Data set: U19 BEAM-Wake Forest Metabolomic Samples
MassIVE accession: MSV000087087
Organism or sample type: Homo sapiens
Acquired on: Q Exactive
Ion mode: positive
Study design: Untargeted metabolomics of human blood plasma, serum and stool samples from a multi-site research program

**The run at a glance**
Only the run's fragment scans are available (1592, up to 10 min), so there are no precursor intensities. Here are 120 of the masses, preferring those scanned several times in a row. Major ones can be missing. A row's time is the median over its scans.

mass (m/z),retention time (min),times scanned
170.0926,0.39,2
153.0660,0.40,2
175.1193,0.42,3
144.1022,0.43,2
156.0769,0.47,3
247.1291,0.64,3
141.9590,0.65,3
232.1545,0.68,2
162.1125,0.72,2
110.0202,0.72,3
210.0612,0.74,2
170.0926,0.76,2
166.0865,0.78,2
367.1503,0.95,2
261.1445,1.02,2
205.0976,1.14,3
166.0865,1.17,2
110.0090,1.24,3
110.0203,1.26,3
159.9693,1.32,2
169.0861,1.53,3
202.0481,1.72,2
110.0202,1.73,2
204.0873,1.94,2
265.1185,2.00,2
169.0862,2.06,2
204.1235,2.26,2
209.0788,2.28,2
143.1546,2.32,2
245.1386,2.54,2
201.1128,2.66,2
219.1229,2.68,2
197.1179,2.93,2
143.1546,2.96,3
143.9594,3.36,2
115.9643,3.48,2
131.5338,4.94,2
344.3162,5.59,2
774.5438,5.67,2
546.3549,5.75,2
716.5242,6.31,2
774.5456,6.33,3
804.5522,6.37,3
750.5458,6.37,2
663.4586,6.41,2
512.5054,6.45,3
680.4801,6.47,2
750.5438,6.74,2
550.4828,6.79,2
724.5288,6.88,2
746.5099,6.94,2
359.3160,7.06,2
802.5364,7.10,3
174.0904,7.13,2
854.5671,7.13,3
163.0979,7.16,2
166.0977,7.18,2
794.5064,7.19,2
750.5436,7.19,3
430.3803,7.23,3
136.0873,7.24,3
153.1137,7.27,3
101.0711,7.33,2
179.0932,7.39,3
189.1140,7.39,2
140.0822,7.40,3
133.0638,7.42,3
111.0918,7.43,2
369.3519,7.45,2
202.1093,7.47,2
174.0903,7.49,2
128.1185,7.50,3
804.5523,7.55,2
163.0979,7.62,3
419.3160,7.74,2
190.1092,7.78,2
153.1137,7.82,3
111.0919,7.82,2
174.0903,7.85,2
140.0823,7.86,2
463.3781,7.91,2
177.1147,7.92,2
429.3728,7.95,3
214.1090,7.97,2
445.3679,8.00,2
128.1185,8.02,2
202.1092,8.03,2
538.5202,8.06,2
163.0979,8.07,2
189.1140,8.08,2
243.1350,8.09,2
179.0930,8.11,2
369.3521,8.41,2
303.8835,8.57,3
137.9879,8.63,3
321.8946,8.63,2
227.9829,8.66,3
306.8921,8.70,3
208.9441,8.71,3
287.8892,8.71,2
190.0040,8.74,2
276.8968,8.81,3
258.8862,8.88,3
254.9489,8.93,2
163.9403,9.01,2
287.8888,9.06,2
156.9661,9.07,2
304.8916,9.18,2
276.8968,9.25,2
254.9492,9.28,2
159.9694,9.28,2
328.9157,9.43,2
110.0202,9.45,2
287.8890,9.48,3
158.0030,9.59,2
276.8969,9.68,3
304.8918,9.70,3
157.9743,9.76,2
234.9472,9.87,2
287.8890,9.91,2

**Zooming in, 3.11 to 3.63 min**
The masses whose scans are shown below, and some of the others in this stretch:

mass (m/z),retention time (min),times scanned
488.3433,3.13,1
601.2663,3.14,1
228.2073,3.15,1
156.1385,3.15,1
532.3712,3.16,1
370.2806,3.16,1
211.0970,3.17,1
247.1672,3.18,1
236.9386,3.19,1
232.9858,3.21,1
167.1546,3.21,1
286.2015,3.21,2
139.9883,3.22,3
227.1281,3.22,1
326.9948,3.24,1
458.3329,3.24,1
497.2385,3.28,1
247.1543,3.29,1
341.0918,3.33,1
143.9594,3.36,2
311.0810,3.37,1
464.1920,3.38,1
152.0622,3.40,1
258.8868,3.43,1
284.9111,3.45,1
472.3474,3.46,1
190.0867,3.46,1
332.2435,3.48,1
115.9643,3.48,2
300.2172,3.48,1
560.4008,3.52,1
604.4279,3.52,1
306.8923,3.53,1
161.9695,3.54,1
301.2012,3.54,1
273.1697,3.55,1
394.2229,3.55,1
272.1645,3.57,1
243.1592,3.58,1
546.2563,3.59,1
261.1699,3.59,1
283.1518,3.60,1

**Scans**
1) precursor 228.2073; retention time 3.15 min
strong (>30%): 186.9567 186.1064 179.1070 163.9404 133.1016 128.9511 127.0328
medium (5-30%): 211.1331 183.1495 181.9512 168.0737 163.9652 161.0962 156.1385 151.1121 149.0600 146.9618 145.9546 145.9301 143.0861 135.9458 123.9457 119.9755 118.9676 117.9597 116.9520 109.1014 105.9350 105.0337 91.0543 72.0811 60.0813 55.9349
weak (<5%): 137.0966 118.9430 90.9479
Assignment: Tentative composition C12H26N3O+. A better scan would help confirm this. Much of the strong signal is not assigned to this ion.

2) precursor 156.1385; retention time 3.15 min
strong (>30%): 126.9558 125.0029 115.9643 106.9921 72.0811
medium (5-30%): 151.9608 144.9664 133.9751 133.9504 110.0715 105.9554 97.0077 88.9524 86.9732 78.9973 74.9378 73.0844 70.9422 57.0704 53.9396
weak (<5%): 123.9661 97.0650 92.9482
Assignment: The ion is C9H18NO+. A better scan would help confirm this. Much of the strong signal is not assigned to this ion.

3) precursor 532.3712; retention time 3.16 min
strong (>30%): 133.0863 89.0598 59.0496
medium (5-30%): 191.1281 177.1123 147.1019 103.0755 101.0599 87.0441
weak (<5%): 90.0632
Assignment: Likely formula C24H50O11 ([M+NH4]+, ion C24H54NO11+). Estimated probability 0.89. Likely class: Organooxygen compounds.
Fragment ions: 59.0496 = C3H7O+ | 87.0441 = C4H7O2+ | 89.0598 = C4H9O2+ | 101.0599 = C5H9O2+ | 103.0755 = C5H11O2+ | 133.0863 = C6H13O3+ | 147.1019 = C7H15O3+ | 177.1123 = C8H17O4+ | 191.1281 = C9H19O4+
Ranked candidates for C24H50O11 [M+NH4]+: COCCOCCOCCOCCOCCOCCOCCOCCOCCOCCOC(C)C 0.17 | none of these 0.83

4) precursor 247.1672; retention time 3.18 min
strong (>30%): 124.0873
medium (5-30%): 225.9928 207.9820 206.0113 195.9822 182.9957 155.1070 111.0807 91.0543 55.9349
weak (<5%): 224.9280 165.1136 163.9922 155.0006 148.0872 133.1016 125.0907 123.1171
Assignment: Tentative composition C12H19N6+. A better scan would help confirm this. Estimated probability 0.74.
Fragment ions: 91.0543 = C7H7+ (loss of C5H12N6) | 124.0873 = C6H10N3+ (loss of C6H9N3) | 148.0872 = C8H10N3+ (loss of C4H9N3) | 165.1136 = C8H13N4+ (loss of C4H6N2)

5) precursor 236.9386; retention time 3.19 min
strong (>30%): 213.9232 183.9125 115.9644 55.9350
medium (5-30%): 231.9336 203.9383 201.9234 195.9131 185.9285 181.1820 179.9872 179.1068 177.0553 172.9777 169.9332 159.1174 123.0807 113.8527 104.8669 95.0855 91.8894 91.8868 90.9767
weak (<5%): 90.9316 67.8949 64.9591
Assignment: Reads as inorganic or metal-containing ion. Estimated probability 0.80.

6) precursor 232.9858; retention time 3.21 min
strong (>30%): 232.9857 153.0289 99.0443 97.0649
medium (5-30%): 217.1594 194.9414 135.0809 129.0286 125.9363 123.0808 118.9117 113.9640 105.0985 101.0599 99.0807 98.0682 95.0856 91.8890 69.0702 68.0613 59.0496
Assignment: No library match. No formula scored well. Losses from the precursor: SO3 to 153.0289.

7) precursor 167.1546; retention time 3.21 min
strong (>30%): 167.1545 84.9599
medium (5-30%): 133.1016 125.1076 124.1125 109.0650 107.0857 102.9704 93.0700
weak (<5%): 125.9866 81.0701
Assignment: Tentative composition C10H19N2+. The call may need more than this one scan. Much of the strong signal is not assigned to this ion.

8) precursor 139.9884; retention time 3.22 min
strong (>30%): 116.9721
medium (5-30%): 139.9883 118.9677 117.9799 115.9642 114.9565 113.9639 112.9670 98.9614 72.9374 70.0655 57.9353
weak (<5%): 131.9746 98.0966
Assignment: Reads as inorganic or metal-containing ion. Estimated probability 0.80.

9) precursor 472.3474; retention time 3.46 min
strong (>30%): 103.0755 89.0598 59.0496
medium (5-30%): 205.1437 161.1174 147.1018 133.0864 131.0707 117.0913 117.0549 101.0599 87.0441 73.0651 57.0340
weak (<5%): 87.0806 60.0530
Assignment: Likely formula C22H46O9 ([M+NH4]+, ion C22H50NO9+). Estimated probability 0.93. Likely class: Organooxygen compounds.
Fragment ions: 57.0340 = C3H5O+ | 59.0496 = C3H7O+ | 73.0651 = C4H9O+ | 87.0441 = C4H7O2+ | 87.0806 = C5H11O+ | 89.0598 = C4H9O2+ | 101.0599 = C5H9O2+ | 103.0755 = C5H11O2+ | 117.0549 = C5H9O3+ | 117.0913 = C6H13O2+ | 131.0707 = C6H11O3+ | 133.0864 = C6H13O3+ | 147.1018 = C7H15O3+ | 161.1174 = C8H17O3+ | 205.1437 = C10H21O4+

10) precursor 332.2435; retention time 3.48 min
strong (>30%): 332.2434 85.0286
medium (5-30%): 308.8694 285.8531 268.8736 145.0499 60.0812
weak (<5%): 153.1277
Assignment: CAR 10:0;O, C17H33NO5, [M+H]+; acylcarnitine by its class-specific fragments.
Fragment ions: 60.0812 = C3H10N+ | 85.0286 = C4H5O2+ | 145.0499 = C6H9O4+ (loss of C11H25NO) | 153.1277 = C10H17O+ (loss of C7H17NO4) | 332.2434 = C17H34NO5+ precursor

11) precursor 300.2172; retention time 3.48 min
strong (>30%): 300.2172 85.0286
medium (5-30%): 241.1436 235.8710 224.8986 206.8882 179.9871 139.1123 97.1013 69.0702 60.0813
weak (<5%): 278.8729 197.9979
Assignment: Level 3: CAR 9:1 | C16H29NO4 | [M+H]+.
Fragment ions: 60.0813 = C3H10N+ | 69.0702 = C5H9+ | 85.0286 = C4H5O2+ | 97.1013 = C7H13+ | 139.1123 = C9H15O+ (loss of C7H15NO3) | 241.1436 = C13H21O4+ (loss of C3H9N) | 300.2172 = C16H30NO4+ precursor

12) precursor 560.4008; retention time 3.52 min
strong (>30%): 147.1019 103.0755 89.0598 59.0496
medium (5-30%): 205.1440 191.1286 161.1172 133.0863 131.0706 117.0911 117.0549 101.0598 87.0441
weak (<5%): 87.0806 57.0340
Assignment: Likely formula C26H54O11 ([M+NH4]+, ion C26H58NO11+). Estimated probability 0.96. Likely class: Organooxygen compounds.
Fragment ions: 57.0340 = C3H5O+ | 59.0496 = C3H7O+ | 87.0441 = C4H7O2+ | 87.0806 = C5H11O+ | 89.0598 = C4H9O2+ | 101.0598 = C5H9O2+ | 103.0755 = C5H11O2+ | 117.0549 = C5H9O3+ | 117.0911 = C6H13O2+ | 131.0706 = C6H11O3+ | 133.0863 = C6H13O3+ | 147.1019 = C7H15O3+ | 161.1172 = C8H17O3+ | 191.1286 = C9H19O4+ | 205.1440 = C10H21O4+

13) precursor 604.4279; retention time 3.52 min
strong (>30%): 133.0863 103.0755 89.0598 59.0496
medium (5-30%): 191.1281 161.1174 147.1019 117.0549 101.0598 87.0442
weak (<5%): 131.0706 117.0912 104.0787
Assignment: Likely formula C28H58O12 ([M+NH4]+, ion C28H62NO12+). Estimated probability 0.94. Likely class: Organooxygen compounds.
Fragment ions: 59.0496 = C3H7O+ | 87.0442 = C4H7O2+ | 89.0598 = C4H9O2+ | 101.0598 = C5H9O2+ | 103.0755 = C5H11O2+ | 117.0549 = C5H9O3+ | 117.0912 = C6H13O2+ | 131.0706 = C6H11O3+ | 133.0863 = C6H13O3+ | 147.1019 = C7H15O3+ | 161.1174 = C8H17O3+ | 191.1281 = C9H19O4+

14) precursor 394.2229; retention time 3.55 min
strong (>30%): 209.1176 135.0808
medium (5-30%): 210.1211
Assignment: [M+NH4]+ of C21H28O6: Bisphenol A bis(2,3-dihydroxypropyl) ether, CC(C)(c1ccc(OCC(O)CO)cc1)c1ccc(OCC(O)CO)cc1. Estimated probability 0.91. Likely class: Benzene and substituted derivatives.
Fragment ions: 135.0808 = C9H11O+ | 209.1176 = C12H17O3+ (loss of C9H15NO3)
Ranked candidates for C21H28O6 [M+NH4]+: Bisphenol A bis(2,3-dihydroxypropyl) ether, CC(C)(c1ccc(OCC(O)CO)cc1)c1ccc(OCC(O)CO)cc1 0.91 | none of these 0.09

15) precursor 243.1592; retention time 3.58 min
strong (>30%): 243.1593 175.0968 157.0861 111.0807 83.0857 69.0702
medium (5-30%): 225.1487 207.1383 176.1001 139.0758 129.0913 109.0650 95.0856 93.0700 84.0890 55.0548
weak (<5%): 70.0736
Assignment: The ion is C13H23O4+. Estimated probability 0.99.
Fragment ions: 55.0548 = C4H7+ (loss of C9H16O4) | 69.0702 = C5H9+ (loss of C8H14O4) | 83.0857 = C6H11+ (loss of C7H12O4) | 93.0700 = C7H9+ (loss of C6H14O4) | 95.0856 = C7H11+ (loss of C6H12O4) | 109.0650 = C7H9O+ (loss of C6H14O3) | 111.0807 = C7H11O+ (loss of C6H12O3) | 129.0913 = C7H13O2+ (loss of C6H10O2) | 139.0758 = C8H11O2+ (loss of C5H12O2) | 157.0861 = C8H13O3+ (loss of C5H10O) | 175.0968 = C8H15O4+ (loss of C5H8) | 207.1383 = C13H19O2+ (loss of 2 H2O) | 225.1487 = C13H21O3+ (loss of H2O) | 243.1593 = C13H23O4+ precursor

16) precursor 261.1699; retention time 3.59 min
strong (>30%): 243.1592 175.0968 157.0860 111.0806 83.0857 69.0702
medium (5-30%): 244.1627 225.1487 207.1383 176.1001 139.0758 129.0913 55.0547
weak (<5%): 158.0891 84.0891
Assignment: Likely formula C13H24O5 ([M+H]+, ion C13H25O5+). Estimated probability 0.99. Likely class: Hydroxy acids and derivatives.
Fragment ions: 55.0547 = C4H7+ | 69.0702 = C5H9+ (loss of C8H16O5) | 83.0857 = C6H11+ (loss of C7H14O5) | 111.0806 = C7H11O+ (loss of C6H14O4) | 129.0913 = C7H13O2+ (loss of C6H12O3) | 139.0758 = C8H11O2+ | 157.0860 = C8H13O3+ (loss of C5H12O2) | 175.0968 = C8H15O4+ (loss of C5H10O) | 207.1383 = C13H19O2+ (loss of 3 H2O) | 225.1487 = C13H21O3+ (loss of 2 H2O) | 243.1592 = C13H23O4+ (loss of H2O)
Ranked candidates for C13H24O5 [M+H]+: CC(C)(CO)COC(=O)CCCCCCC(=O)O (in silico) 0.12 | 8-(5-hydroxypentoxy)-8-oxooctanoic acid, O=C(O)CCCCCCC(=O)OCCCCCO 0.06 | none of these 0.82

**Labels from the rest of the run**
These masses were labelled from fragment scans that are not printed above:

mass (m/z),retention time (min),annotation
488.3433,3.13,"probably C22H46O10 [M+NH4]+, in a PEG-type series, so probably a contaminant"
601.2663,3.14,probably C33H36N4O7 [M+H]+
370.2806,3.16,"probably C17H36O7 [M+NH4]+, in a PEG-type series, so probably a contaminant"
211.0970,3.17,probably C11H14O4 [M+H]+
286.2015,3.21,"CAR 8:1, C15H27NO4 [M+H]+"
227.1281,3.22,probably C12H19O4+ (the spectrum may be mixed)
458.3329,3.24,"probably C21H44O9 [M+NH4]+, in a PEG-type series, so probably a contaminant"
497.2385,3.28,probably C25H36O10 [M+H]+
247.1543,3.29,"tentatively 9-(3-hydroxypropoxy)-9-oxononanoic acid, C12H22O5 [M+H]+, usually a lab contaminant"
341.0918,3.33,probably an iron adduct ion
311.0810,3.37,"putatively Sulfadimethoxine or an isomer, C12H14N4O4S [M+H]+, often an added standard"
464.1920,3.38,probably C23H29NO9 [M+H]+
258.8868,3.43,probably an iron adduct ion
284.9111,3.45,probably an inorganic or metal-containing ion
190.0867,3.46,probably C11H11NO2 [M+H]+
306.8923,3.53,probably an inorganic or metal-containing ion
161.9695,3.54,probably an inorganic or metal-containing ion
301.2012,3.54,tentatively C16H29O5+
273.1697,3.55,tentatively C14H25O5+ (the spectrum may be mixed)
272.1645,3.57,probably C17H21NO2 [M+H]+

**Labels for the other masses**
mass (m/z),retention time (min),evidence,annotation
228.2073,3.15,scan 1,tentatively C12H26N3O+ (the spectrum may be mixed)
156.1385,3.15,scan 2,probably C9H18NO+ (the spectrum may be mixed)
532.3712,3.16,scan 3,"probably C24H50O11 [M+NH4]+, in a PEG-type series, so probably a contaminant"
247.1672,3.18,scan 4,tentatively C12H19N6+
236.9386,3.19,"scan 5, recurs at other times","probably an inorganic or metal-containing ion (perhaps background, or a peak's tail)"
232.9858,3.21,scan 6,unassigned
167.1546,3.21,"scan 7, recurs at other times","tentatively C10H19N2+ (the spectrum may be mixed) (perhaps background, or a peak's tail)"
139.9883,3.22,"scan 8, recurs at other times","probably an inorganic or metal-containing ion (perhaps background, or a peak's tail)"
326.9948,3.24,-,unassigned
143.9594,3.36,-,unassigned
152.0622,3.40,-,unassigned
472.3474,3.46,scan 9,probably C22H46O9 [M+NH4]+
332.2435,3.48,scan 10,"CAR 10:0;O, C17H33NO5 [M+H]+"
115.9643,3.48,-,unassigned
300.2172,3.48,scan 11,"CAR 9:1, C16H29NO4 [M+H]+"
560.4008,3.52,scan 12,probably C26H54O11 [M+NH4]+
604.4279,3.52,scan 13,probably C28H58O12 [M+NH4]+
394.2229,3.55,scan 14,"Bisphenol A bis(2,3-dihydroxypropyl) ether, C21H28O6 [M+NH4]+, usually a lab contaminant"
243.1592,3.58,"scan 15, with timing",probably [M+H-H2O]+ of the molecule that gives 261.1699 (C13H24O5)
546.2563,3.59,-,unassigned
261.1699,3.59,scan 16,probably C13H24O5 [M+H]+
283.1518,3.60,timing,probably [M+Na]+ of the molecule that gives 261.1699 (C13H24O5)

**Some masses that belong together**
- At 3.59 min, 3 masses probably come from one molecule, C13H24O5: 261.1699 [M+H]+, 283.1518 [M+Na]+ and 243.1592 [M+H-H2O]+.